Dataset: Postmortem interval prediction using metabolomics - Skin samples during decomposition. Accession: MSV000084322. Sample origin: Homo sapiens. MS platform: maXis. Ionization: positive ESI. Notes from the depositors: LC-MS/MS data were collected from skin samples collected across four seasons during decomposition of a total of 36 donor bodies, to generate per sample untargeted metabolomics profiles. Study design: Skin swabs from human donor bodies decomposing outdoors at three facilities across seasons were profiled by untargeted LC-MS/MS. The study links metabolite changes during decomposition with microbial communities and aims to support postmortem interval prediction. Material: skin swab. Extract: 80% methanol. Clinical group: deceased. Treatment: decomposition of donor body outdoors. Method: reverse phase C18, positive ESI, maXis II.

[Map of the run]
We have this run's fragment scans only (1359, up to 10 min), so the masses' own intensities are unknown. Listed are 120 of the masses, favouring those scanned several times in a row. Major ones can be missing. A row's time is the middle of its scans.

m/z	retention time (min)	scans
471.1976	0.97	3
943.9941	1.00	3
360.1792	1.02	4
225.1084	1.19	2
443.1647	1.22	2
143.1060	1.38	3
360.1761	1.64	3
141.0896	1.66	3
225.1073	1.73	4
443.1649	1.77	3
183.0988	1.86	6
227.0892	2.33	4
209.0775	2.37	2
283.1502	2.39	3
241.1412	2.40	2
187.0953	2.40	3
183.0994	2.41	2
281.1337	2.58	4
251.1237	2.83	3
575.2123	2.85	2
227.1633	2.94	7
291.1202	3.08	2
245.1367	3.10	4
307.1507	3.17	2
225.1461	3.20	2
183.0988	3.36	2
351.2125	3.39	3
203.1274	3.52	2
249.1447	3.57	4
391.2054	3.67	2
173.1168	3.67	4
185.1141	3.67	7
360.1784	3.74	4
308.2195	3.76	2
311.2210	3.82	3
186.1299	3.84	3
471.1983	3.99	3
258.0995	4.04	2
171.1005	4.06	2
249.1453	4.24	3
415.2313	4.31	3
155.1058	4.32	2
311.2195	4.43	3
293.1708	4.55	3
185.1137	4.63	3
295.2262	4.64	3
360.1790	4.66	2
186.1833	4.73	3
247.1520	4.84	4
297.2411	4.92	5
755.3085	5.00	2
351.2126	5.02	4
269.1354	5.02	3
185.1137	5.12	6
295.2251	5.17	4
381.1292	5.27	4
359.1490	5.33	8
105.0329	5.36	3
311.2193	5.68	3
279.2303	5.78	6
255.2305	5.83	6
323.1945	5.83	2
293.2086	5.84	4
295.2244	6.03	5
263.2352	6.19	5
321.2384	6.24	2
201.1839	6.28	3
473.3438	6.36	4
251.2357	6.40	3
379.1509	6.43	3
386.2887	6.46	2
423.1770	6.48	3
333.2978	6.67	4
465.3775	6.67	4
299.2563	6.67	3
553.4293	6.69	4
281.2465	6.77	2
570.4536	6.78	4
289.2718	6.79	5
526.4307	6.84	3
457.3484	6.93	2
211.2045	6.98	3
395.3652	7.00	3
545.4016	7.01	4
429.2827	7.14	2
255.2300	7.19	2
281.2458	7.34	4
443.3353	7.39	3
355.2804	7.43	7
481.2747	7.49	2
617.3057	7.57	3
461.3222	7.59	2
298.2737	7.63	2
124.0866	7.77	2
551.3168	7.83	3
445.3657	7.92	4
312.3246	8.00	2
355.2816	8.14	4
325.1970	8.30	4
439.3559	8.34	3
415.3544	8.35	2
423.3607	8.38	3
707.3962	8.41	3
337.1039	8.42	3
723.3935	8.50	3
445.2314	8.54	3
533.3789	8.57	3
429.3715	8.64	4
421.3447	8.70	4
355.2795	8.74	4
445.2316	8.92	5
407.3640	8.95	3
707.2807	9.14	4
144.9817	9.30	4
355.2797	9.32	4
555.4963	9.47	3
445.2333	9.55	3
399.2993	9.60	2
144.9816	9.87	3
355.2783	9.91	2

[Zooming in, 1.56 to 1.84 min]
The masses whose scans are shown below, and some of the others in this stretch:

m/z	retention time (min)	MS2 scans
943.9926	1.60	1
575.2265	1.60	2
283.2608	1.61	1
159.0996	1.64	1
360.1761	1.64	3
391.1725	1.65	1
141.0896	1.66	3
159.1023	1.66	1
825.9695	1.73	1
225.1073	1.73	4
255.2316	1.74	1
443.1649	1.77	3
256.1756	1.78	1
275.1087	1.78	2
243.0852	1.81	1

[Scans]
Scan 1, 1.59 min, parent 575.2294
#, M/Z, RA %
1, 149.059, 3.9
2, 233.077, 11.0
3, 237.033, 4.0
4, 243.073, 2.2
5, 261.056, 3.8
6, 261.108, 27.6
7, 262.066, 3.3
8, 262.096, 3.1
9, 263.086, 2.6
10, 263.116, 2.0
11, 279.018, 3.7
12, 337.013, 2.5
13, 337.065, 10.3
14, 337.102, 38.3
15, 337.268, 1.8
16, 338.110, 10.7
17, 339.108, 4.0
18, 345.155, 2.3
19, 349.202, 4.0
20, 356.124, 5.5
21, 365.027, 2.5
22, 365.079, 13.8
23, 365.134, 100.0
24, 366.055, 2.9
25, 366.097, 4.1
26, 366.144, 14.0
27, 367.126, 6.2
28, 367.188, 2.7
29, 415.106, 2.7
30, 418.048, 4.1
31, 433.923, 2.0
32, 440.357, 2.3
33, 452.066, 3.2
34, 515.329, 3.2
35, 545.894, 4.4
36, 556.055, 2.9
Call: Ion C31H36NaO9+, likely [M+Na]+ of C31H36O9; structure open. A better scan would help confirm this. Confidence 0.74.
Fragment ions: m/z 233.077 C11H14NaO4+; m/z 261.108 C13H18NaO4+; m/z 337.065 C17H14NaO6+; m/z 337.102 C18H18NaO5+; m/z 365.134 C20H22NaO5+

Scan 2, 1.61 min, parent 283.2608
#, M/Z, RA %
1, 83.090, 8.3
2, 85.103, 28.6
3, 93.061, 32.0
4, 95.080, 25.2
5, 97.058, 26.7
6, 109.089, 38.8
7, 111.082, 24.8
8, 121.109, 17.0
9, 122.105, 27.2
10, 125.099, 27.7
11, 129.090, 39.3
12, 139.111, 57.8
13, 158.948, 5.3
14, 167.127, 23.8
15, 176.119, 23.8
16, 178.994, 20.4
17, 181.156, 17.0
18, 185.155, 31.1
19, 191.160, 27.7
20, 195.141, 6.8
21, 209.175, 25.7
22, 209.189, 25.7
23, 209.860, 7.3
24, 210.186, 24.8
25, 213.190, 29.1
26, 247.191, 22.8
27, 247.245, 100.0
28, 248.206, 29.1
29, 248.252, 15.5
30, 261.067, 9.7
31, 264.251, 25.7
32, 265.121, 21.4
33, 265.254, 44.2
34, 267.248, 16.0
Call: Ion formula C18H35O2+; adduct and structure open. A better scan would help confirm this. Some main peaks are unassigned, so the spectrum may be mixed.

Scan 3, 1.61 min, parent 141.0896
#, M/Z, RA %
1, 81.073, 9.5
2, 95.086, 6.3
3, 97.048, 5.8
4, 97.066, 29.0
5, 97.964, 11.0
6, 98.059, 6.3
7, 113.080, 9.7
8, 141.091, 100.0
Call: Best ion formula, uncertain: C8H13O2+.

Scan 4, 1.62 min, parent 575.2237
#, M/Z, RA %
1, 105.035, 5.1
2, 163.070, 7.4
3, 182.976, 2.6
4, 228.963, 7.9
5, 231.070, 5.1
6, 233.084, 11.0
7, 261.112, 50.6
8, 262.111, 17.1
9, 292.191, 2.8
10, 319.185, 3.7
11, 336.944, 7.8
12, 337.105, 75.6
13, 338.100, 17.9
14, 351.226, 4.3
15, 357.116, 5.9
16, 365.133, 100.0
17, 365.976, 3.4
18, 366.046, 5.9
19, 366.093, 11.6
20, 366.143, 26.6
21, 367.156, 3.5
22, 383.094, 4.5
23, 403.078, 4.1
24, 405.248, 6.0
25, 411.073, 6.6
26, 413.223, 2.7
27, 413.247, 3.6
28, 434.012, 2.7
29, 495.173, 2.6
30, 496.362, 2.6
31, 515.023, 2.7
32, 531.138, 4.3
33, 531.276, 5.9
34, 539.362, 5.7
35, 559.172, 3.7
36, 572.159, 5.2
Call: Ion C31H36NaO9+, likely [M+Na]+ of C31H36O9; structure open. Confidence 0.75.
Fragment ions: m/z 105.035 C7H5O+; m/z 231.070 C6H15O9+; m/z 365.133 C20H22NaO5+; m/z 403.078 C21H16NaO7+ loss of C10H20O2

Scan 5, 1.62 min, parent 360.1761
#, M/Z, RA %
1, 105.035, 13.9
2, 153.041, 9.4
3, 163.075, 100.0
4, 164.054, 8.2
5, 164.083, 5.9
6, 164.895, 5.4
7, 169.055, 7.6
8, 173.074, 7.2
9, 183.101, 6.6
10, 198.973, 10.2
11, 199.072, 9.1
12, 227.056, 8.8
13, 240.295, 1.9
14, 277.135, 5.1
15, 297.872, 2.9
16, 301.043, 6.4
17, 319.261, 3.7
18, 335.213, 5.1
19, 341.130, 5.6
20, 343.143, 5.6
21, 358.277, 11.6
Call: Best ion formula, uncertain: C20H26NO5+. A better scan would help confirm this. Confidence 0.87.
Fragment ions: m/z 105.035 C7H5O+; m/z 163.075 C10H11O2+ loss of C10H15NO3; m/z 164.054 C5H10NO5+ loss of C15H16; m/z 183.101 C10H15O3+ loss of C10H11NO2

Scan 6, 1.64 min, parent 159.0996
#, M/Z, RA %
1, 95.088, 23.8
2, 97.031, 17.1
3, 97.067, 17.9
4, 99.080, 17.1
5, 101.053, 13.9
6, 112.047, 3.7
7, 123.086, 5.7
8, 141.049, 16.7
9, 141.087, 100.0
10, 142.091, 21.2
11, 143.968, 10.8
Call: Best ion formula, uncertain: C8H15O3+. A better scan would help confirm this.

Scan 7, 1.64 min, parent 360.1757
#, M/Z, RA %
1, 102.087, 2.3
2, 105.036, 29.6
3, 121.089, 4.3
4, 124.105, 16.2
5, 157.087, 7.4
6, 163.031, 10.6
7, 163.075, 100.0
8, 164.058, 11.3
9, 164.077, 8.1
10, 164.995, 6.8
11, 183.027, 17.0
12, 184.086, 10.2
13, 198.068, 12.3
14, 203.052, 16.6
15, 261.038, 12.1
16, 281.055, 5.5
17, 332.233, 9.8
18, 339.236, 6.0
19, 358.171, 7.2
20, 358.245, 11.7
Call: Likely Di(propylene glycol) dibenzoate, CC(COCC(C)OC(=O)c1ccccc1)OC(=O)c1ccccc1 or a close isomer (C20H22O5, [M+NH4]+). A better scan would help confirm this. Confidence 0.77.
Structure candidates for C20H22O5 [M+NH4]+, most likely first: Di(propylene glycol) dibenzoate, CC(COCC(C)OC(=O)c1ccccc1)OC(=O)c1ccccc1 (0.46); 2-(2-benzoyloxypropoxy)propyl benzoate, CC(COC(=O)c1ccccc1)OCC(C)OC(=O)c1ccccc1 (0.19); 2-(1-benzoyloxypropan-2-yloxy)propyl benzoate, CC(COC(=O)c1ccccc1)OC(C)COC(=O)c1ccccc1 (0.09); 3-(3-benzoyloxypropoxy)propyl benzoate, O=C(OCCCOCCCOC(=O)c1ccccc1)c1ccccc1 (0.08); none of these (0.18)
Fragment ions: m/z 157.087 C8H13O3+; m/z 163.075 C10H11O2+ loss of C10H15NO3; m/z 183.027 C8H7O5+ loss of C12H19N

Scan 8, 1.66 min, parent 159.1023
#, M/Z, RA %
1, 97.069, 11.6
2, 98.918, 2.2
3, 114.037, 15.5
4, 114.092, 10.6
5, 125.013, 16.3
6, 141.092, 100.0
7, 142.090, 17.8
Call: Ion C8H15O3+, likely [M+H]+ of C8H14O3; structure open. A better scan would help confirm this. Confidence 0.87.
Fragment ions: m/z 141.092 C8H13O2+ loss of H2O

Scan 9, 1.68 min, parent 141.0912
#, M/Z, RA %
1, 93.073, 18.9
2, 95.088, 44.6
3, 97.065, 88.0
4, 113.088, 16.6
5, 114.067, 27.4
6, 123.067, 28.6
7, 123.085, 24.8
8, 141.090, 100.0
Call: Ion C8H13O2+, likely [M+H]+ of C8H12O2; structure open.

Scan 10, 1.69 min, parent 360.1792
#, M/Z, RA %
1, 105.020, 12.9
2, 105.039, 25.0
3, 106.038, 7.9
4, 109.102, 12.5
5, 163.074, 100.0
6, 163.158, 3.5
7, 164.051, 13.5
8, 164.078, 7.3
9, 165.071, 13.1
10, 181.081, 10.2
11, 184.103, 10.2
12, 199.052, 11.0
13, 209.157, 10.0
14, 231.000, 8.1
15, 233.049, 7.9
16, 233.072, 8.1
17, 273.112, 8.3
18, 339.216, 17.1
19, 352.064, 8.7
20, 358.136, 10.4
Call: Likely Di(propylene glycol) dibenzoate, CC(COCC(C)OC(=O)c1ccccc1)OC(=O)c1ccccc1 or a close isomer (C20H22O5, [M+NH4]+). A better scan would help confirm this. Confidence 0.79.
Structure candidates for C20H22O5 [M+NH4]+, most likely first: Di(propylene glycol) dibenzoate, CC(COCC(C)OC(=O)c1ccccc1)OC(=O)c1ccccc1 (0.46); 2-(2-benzoyloxypropoxy)propyl benzoate, CC(COC(=O)c1ccccc1)OCC(C)OC(=O)c1ccccc1 (0.19); 2-(1-benzoyloxypropan-2-yloxy)propyl benzoate, CC(COC(=O)c1ccccc1)OC(C)COC(=O)c1ccccc1 (0.09); 3-(3-benzoyloxypropoxy)propyl benzoate, O=C(OCCCOCCCOC(=O)c1ccccc1)c1ccccc1 (0.08); none of these (0.18)
Fragment ions: m/z 105.020 C3H5O4+; m/z 109.102 C8H13+; m/z 163.074 C10H11O2+ loss of C10H15NO3; m/z 165.071 C13H9+ loss of C7H17NO5; m/z 273.112 C16H17O4+ loss of C4H9NO

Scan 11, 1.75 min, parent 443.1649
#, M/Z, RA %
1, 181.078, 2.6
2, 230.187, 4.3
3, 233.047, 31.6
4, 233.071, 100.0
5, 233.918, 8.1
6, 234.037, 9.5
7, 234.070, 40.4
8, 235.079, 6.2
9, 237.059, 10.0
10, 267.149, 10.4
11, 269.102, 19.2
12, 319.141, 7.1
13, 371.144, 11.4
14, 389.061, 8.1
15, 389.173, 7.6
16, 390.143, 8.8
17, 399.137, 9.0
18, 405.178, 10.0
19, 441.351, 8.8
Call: Ion formula C22H28NaO8+; adduct and structure open. A better scan would help confirm this.

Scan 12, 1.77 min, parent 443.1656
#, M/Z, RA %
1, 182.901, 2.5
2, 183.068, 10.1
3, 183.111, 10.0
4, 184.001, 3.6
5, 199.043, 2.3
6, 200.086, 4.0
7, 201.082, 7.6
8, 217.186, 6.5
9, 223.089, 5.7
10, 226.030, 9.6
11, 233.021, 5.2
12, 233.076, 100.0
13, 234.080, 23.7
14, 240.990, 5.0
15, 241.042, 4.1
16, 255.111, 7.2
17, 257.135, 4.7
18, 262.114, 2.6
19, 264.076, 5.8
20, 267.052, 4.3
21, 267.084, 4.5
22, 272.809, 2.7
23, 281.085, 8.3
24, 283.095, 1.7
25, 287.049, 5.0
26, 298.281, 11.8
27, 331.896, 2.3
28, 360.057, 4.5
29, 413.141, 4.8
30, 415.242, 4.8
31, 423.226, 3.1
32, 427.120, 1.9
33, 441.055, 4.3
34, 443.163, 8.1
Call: Ion formula C22H28NaO8+; adduct and structure open. A better scan would help confirm this. Confidence 0.96.
Fragment ions: m/z 233.076 C11H14NaO4+; m/z 267.052 C12H11O7+ loss of C10H17NaO; m/z 443.163 C22H28NaO8+ (precursor)

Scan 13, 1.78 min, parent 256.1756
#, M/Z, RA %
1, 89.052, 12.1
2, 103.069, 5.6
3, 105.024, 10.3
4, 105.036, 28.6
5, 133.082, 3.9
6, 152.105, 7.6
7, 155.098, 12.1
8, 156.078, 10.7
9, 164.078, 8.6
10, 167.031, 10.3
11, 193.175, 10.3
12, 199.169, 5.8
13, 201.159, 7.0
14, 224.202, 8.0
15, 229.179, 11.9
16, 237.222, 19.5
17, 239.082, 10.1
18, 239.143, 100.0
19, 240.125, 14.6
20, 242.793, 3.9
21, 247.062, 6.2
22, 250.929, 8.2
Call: Best ion formula, uncertain: C10H26NO6+. This ion alone may not settle the call. Some main peaks are unassigned, so the spectrum may be mixed.

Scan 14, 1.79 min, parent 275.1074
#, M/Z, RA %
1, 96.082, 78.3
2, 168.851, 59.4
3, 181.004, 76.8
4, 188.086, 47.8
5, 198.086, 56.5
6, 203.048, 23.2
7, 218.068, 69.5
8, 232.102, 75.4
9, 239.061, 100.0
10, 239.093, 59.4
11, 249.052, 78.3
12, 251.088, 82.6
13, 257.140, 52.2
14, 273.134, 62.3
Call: Losses from the precursor: HNCO to 232.102. By mass alone: 96.082 C6H10N+.

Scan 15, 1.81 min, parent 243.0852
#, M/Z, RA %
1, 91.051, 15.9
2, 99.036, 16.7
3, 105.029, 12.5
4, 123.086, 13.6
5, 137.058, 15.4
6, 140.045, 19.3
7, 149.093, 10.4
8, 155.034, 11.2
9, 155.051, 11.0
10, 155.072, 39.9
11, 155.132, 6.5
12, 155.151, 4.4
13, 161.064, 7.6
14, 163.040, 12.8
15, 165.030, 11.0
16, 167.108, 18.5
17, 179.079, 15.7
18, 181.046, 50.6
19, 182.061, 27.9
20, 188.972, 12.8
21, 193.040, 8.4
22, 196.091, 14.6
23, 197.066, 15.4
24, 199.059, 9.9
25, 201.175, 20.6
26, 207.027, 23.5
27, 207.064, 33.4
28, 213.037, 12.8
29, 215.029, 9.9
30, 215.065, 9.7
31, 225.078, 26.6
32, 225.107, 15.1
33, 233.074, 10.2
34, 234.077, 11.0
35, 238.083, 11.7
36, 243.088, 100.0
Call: Best ion formula, uncertain: C11H15O6+. A better scan would help confirm this. Some main peaks are unassigned, so the spectrum may be mixed.

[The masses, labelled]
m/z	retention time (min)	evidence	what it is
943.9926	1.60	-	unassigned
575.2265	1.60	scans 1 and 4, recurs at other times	probably C31H36O9 [M+Na]+ (perhaps background, or a peak's tail)
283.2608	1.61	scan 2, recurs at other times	probably C18H35O2+ (the spectrum may be mixed) (perhaps background, or a peak's tail)
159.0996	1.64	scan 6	tentatively C8H15O3+
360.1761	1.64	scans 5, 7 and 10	likely Di(propylene glycol) dibenzoate or an isomer, C20H22O5 [M+NH4]+, usually a lab contaminant
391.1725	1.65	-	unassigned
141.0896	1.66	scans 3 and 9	probably C8H12O2 [M+H]+
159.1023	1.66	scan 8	probably C8H14O3 [M+H]+
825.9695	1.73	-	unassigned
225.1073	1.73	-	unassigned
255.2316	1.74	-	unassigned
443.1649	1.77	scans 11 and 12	probably C22H28NaO8+
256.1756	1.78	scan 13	tentatively C10H26NO6+ (the spectrum may be mixed)
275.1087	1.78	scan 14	unassigned
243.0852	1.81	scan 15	tentatively C11H15O6+ (the spectrum may be mixed)